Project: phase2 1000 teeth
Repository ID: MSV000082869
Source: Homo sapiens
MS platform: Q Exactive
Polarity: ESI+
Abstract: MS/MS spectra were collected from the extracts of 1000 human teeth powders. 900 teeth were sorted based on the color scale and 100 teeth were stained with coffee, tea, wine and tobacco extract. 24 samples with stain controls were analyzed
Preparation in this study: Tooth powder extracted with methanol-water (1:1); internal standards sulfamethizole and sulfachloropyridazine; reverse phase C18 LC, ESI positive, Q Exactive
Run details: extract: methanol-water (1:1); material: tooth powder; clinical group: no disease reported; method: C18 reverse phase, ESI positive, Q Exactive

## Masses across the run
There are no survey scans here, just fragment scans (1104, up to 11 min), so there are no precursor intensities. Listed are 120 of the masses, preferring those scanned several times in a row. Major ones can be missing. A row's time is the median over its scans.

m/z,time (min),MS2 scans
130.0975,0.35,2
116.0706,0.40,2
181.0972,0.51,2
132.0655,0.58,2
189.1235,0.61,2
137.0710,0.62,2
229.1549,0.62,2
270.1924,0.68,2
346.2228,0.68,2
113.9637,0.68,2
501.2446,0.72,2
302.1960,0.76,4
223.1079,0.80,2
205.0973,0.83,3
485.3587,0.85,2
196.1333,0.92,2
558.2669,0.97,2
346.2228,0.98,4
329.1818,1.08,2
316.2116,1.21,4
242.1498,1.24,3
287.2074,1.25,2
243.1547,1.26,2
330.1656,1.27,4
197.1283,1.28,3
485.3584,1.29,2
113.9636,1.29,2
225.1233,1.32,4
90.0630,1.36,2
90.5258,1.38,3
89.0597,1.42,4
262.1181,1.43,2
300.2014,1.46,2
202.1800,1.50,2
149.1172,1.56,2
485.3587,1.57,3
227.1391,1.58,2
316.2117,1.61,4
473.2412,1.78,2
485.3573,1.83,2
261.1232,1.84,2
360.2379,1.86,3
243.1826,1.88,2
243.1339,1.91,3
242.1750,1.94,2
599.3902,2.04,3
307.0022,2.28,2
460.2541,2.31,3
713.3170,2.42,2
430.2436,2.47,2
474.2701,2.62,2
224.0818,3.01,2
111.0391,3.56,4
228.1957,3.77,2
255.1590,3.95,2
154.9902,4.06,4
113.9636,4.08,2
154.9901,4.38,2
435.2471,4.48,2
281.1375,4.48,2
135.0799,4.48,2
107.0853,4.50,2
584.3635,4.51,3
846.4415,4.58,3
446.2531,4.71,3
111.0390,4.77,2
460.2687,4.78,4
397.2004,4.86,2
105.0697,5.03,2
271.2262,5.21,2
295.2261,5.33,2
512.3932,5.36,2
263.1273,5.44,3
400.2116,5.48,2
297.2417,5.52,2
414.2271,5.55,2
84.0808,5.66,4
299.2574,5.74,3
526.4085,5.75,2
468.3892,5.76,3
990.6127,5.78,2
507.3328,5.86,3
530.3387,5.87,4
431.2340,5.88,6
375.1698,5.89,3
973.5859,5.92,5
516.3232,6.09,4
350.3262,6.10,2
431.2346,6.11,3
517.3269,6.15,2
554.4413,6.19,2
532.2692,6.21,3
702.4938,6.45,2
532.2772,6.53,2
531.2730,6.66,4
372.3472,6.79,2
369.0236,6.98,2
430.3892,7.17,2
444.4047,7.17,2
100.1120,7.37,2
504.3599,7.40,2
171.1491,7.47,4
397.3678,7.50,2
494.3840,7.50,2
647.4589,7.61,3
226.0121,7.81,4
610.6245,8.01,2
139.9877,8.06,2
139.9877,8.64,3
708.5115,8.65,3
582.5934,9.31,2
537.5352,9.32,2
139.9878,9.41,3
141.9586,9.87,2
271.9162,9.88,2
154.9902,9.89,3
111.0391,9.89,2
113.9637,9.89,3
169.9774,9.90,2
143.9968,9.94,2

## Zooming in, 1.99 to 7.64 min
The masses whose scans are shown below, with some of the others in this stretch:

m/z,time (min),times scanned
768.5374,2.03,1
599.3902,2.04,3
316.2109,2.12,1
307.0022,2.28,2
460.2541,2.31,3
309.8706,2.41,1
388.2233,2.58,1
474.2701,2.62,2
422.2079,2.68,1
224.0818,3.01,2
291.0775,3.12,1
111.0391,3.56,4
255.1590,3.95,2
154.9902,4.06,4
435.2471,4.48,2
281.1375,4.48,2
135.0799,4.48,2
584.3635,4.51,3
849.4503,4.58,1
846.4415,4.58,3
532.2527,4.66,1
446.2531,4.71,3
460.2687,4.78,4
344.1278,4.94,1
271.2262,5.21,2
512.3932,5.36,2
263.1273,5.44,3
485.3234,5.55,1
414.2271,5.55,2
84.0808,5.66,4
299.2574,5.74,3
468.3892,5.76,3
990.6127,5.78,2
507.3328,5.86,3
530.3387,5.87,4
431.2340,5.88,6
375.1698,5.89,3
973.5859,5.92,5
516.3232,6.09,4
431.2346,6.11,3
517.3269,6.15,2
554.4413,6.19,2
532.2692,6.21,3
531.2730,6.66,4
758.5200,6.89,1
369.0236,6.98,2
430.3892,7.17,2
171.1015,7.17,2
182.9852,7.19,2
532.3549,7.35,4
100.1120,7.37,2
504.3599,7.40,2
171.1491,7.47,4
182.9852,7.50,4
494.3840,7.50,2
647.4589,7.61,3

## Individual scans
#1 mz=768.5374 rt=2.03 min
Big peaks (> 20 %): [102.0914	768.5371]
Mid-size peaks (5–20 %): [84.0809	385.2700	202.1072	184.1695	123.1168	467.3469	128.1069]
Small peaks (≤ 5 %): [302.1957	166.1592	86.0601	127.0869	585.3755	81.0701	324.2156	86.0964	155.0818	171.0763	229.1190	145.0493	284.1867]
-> By mass alone: 123.1168 C9H15+, 84.0809 C5H10N+. Commonly read as 84.0809 (lysine or pipecolate immonium), though other structures fit. No formula scored well. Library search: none.

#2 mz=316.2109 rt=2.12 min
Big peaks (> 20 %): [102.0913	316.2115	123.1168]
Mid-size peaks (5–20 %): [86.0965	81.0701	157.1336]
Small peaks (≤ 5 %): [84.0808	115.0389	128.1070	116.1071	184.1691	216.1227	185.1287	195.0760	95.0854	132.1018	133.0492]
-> Likely formula C16H29NO5 ([M+H]+, ion C16H30NO5+). (p = 0.89). Class: Fatty Acyls.
Assigned peaks: 81.0701: C6H9+; 84.0808: C5H10N+; 86.0965: C5H12N+; 102.0913: C5H12NO+; 115.0389: C5H7O3+; 123.1168: C9H15+ (loss of C7H15NO5); 316.2115: precursor
Candidates for C16H29NO5 [M+H]+, with the chance of each: COC(=O)CCC(=O)OCCN1C(C)(C)CC(O)CC1(C)C, p=0.11; CC1(C)CC(OC(=O)CCCC(=O)O)CC(C)(C)N1CCO (in silico), p=0.03; COC(=O)CCC(=O)OC1CC(C)(C)N(CCO)C(C)(C)C1 (in silico), p=0.03; other, p=0.83

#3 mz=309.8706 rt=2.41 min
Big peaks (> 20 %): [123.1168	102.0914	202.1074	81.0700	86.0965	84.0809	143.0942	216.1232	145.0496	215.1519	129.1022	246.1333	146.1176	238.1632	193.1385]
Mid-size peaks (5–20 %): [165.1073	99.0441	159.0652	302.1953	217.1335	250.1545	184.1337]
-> By mass alone: 86.0965 C5H12N+, 84.0809 C5H10N+, 81.0700 C6H9+. Commonly read as 86.0965 (leucine or isoleucine immonium), 84.0809 (lysine or pipecolate immonium), though other structures fit. No formula scored well. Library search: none.

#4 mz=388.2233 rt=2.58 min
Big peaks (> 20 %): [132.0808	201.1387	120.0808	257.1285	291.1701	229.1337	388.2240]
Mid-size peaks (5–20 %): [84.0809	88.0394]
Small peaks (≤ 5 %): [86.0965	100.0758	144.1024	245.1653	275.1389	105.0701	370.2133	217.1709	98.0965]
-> Tentative composition C21H30N3O4+. (p = 0.77). Class: Carboxylic acids and derivatives.
Assigned peaks: 84.0809: C5H10N+; 88.0394: C3H6NO2+; 120.0808: C8H10N+; 132.0808: C9H10N+; 201.1387: C13H17N2+ (loss of C8H13NO4); 229.1337: C14H17N2O+ (loss of C7H13NO3); 257.1285: C15H17N2O2+ (loss of C6H13NO2); 291.1701: C16H23N2O3+ (loss of C5H7NO); 388.2240: precursor

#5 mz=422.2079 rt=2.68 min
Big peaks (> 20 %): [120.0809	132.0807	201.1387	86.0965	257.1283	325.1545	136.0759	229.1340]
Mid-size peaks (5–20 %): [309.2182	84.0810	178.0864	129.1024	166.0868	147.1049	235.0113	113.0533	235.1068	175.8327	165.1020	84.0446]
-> Formula candidates: C24H28N3O4+, score 0.53. If right, neutral C24H27N3O4, [M+H]+. If C24H28N3O4+: assigned product ions: 325.1545 C19H21N2O3+, 257.1283 C15H17N2O2+, 235.1068 C12H15N2O3+, 229.1340 C14H17N2O+, 201.1387 C13H17N2+, 178.0864 C10H12NO2+, 166.0868 C9H12NO2+, 165.1020 C9H13N2O+, 136.0759 C8H10NO+, 132.0807 C9H10N+, 129.1024 C6H13N2O+, 120.0809 C8H10N+, 86.0965 C5H12N+, 84.0810 C5H10N+, 84.0446 C4H6NO+. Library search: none.

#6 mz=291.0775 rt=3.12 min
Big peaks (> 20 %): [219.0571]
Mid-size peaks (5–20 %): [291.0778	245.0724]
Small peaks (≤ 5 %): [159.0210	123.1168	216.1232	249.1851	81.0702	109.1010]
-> Neutral losses: CH2O2 to 245.0724. Formula candidates: C15H16O4P+, score 0.65; C16H16ClO3+, score 0.21. If right, neutral C15H15O4P, [M+H]+. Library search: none.

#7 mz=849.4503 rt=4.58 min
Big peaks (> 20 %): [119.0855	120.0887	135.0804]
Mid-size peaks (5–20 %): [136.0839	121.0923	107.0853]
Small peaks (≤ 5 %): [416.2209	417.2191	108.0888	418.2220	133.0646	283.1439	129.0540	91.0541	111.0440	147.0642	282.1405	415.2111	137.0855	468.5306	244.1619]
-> By mass alone: 119.0855 C9H11+, 107.0853 C8H11+. No formula scored well. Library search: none.

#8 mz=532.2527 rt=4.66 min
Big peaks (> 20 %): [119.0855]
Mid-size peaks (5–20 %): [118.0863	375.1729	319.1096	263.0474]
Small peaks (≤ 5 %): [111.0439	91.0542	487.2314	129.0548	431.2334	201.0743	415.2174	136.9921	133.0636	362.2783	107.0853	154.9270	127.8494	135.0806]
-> By mass alone: 119.0855 C9H11+, 118.0863 C5H12NO2+. No formula scored well. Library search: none.

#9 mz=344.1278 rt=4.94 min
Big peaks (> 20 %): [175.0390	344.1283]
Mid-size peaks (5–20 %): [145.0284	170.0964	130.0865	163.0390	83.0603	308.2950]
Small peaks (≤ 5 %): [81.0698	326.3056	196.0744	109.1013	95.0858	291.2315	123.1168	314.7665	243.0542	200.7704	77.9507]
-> Tentatively 3-(1,3-benzodioxol-5-yl)-N,N-diphenylprop-2-enamide, O=C(C=Cc1ccc2c(c1)OCO2)N(c1ccccc1)c1ccccc1 (C22H17NO3, [M+H]+). (p = 0.55). Class: Cinnamic acids and derivatives.
Assigned peaks: 145.0284: C9H5O2+ (loss of C13H13NO); 163.0390: C9H7O3+ (loss of C13H11N); 170.0964: C12H12N+ (loss of C10H6O3); 175.0390: C10H7O3+ (loss of C12H11N); 344.1283: precursor
Candidates for C22H17NO3 [M+H]+, with the chance of each: 3-(1,3-benzodioxol-5-yl)-N,N-diphenylprop-2-enamide, O=C(C=Cc1ccc2c(c1)OCO2)N(c1ccccc1)c1ccccc1, p=0.55; other, p=0.45

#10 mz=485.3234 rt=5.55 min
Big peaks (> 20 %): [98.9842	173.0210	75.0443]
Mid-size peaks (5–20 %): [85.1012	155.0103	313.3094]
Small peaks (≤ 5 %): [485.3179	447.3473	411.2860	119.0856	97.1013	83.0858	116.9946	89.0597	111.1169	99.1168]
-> A weak lead: LPG O-17:0, C23H49O8P, [M+H]+. (p = 0.62).
Assigned peaks: 75.0443: C3H7O2+; 85.1012: C6H13+; 98.9842: H4O4P+; 155.0103: C3H8O5P+; 173.0210: C3H10O6P+; 313.3094: C20H41O2+ (loss of C3H9O6P)

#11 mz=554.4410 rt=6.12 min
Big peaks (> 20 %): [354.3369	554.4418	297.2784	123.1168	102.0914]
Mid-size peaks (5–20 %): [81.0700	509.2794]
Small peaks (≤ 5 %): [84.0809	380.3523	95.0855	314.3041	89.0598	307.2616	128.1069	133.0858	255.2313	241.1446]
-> Tentative composition C32H60NO6+. (p = 0.57).
Assigned peaks: 81.0700: C6H9+; 84.0809: C5H10N+; 95.0855: C7H11+; 102.0914: C5H12NO+; 123.1168: C9H15+; 297.2784: C19H37O2+; 354.3369: C22H44NO2+; 380.3523: C24H46NO2+ (loss of C8H14O4); 554.4418: precursor

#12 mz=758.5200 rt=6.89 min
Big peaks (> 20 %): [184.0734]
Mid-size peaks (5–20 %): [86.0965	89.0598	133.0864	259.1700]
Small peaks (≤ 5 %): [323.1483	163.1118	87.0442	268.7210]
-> By mass alone: 133.0864 C6H13O3+, 89.0598 C4H9O2+, 86.0965 C5H12N+. Formula candidates: C44H72NO9+, score 0.20. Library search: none.

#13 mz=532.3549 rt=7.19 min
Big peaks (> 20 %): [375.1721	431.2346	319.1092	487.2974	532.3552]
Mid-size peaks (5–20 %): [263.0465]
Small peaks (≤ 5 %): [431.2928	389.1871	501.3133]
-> Neutral losses: C2H7N to 487.2974. Formula candidates: C31H51NO4P+, score 0.28. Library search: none.

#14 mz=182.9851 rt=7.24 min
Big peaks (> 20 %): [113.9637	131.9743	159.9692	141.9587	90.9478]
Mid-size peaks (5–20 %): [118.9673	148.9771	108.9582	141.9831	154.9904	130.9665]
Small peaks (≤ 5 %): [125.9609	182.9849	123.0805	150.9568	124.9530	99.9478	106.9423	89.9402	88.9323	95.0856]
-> Reads as inorganic or metal-containing ion. (p = 0.80)

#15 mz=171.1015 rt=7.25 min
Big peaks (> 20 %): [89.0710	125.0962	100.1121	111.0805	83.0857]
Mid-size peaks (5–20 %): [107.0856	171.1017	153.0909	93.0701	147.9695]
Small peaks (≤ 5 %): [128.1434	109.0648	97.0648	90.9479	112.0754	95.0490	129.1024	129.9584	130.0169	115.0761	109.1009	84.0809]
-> Likely formula C9H14O3 ([M+H]+, ion C9H15O3+). (p = 0.89).
Assigned peaks: 83.0857: C6H11+ (loss of C3H4O3); 93.0701: C7H9+ (loss of C2H6O3); 107.0856: C8H11+ (loss of CH2O2 + H2O); 111.0805: C7H11O+ (loss of C2H4O2); 125.0962: C8H13O+ (loss of CH2O2); 153.0909: C9H13O2+ (loss of H2O); 171.1017: precursor

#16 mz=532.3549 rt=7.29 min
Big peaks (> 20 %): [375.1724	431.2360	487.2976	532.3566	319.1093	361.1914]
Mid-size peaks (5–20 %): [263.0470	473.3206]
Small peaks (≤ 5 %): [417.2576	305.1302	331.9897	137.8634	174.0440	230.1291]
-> Neutral losses: C2H7N to 487.2976. Formula candidates: C31H51NO4P+, score 0.70. If right, neutral C31H50NO4P, [M+H]+. If C31H51NO4P+: assigned ions: 487.2976 C29H44O4P+, 473.3206 C29H46O3P+, 431.2360 C25H36O4P+, 375.1724 C21H28O4P+, 361.1914 C21H30O3P+, 319.1093 C17H20O4P+, 305.1302 C17H22O3P+, 263.0470 C13H12O4P+. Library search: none.

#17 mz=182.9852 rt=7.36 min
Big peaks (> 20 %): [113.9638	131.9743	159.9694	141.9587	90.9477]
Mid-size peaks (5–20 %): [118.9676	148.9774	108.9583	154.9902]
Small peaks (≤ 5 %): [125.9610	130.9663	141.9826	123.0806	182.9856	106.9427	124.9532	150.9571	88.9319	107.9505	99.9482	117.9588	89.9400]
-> Reads as iron adduct ion (FeC5H7N2O2+). (p = 0.91)

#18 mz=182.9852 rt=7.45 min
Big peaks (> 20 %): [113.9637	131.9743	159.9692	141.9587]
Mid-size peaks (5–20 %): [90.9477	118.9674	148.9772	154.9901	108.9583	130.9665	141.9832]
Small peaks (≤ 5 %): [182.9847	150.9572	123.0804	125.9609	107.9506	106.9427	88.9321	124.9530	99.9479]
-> Reads as inorganic or metal-containing ion. (p = 0.80)

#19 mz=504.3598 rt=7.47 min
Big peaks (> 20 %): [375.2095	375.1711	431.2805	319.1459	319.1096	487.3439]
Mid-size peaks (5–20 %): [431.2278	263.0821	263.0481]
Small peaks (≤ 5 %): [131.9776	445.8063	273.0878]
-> Tentative composition C30H51NO3P+. Some main peaks are unassigned, so the spectrum may be mixed.

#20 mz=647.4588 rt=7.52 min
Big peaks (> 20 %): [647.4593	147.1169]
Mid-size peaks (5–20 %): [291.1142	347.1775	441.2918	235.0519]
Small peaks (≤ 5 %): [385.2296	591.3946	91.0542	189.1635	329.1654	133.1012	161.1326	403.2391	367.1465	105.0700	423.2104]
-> Tentatively Irgafos 168, CC(C)(C)c1ccc(OP(Oc2ccc(C(C)(C)C)cc2C(C)(C)C)Oc2ccc(C(C)(C)C)cc2C(C)(C)C)c(C(C)(C)C)c1 (C42H63O3P, [M+H]+). (p = 0.62). Class: Benzene and substituted derivatives.
Assigned peaks: 91.0542: C7H7+; 133.1012: C10H13+; 147.1169: C11H15+; 161.1326: C12H17+; 189.1635: C14H21+; 235.0519: C12H12O3P+; 291.1142: C16H20O3P+; 403.2391: C24H36O3P+; 591.3946: C38H56O3P+ (loss of C4H8); 647.4593: precursor
Candidates for C42H63O3P [M+H]+, with the chance of each: Irgafos 168, CC(C)(C)c1ccc(OP(Oc2ccc(C(C)(C)C)cc2C(C)(C)C)Oc2ccc(C(C)(C)C)cc2C(C)(C)C)c(C(C)(C)C)c1, p=0.62; tris(3,5-ditert-butylphenyl) phosphite, CC(C)(C)c1cc(OP(Oc2cc(C(C)(C)C)cc(C(C)(C)C)c2)Oc2cc(C(C)(C)C)cc(C(C)(C)C)c2)cc(C(C)(C)C)c1, p=0.04; other, p=0.34

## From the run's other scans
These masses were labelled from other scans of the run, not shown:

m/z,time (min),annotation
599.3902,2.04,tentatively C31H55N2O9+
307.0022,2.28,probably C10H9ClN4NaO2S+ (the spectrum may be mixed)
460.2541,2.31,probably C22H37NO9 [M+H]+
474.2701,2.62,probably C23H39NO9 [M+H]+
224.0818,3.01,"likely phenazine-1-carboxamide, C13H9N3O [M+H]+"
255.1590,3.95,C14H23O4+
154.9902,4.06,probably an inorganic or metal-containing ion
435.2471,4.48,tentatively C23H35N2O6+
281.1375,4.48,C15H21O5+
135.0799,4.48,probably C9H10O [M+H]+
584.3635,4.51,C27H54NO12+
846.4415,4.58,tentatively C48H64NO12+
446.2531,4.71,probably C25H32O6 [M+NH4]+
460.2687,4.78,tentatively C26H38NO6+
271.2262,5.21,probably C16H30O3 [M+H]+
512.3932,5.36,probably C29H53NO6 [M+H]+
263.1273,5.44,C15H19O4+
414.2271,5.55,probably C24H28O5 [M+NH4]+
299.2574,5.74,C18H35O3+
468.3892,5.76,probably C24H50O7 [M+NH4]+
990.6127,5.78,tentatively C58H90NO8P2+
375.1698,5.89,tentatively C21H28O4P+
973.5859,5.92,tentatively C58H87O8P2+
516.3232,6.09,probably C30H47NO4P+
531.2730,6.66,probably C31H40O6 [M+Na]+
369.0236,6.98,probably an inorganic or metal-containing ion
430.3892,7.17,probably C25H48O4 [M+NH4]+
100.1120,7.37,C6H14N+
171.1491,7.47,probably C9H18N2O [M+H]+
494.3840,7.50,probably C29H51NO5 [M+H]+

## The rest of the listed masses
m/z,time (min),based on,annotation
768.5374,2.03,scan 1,unknown
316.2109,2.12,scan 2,probably C16H29NO5 [M+H]+
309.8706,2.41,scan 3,unknown
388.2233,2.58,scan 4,tentatively C21H30N3O4+
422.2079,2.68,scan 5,unknown
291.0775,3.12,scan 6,unknown
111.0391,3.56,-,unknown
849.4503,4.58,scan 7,unknown
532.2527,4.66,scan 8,unknown
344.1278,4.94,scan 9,"tentatively 3-(1,3-benzodioxol-5-yl)-N,N-diphenylprop-2-enamide, C22H17NO3 [M+H]+"
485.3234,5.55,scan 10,"tentatively LPG O-17:0, C23H49O8P [M+H]+"
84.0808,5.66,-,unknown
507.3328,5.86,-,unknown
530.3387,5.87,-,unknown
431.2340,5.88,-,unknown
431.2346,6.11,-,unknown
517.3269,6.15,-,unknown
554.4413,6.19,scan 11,tentatively C32H60NO6+
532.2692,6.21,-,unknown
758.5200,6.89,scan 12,unknown
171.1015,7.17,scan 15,probably C9H14O3 [M+H]+
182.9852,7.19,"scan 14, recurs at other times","probably an inorganic or metal-containing ion (perhaps background, or a peak's tail)"
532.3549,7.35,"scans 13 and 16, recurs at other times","unknown (perhaps background, or a peak's tail)"
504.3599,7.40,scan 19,tentatively C30H51NO3P+ (the spectrum may be mixed)
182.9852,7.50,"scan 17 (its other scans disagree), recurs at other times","probably an iron adduct ion (perhaps background, or a peak's tail)"
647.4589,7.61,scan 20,"tentatively Irgafos 168, C42H63O3P [M+H]+, usually a lab contaminant"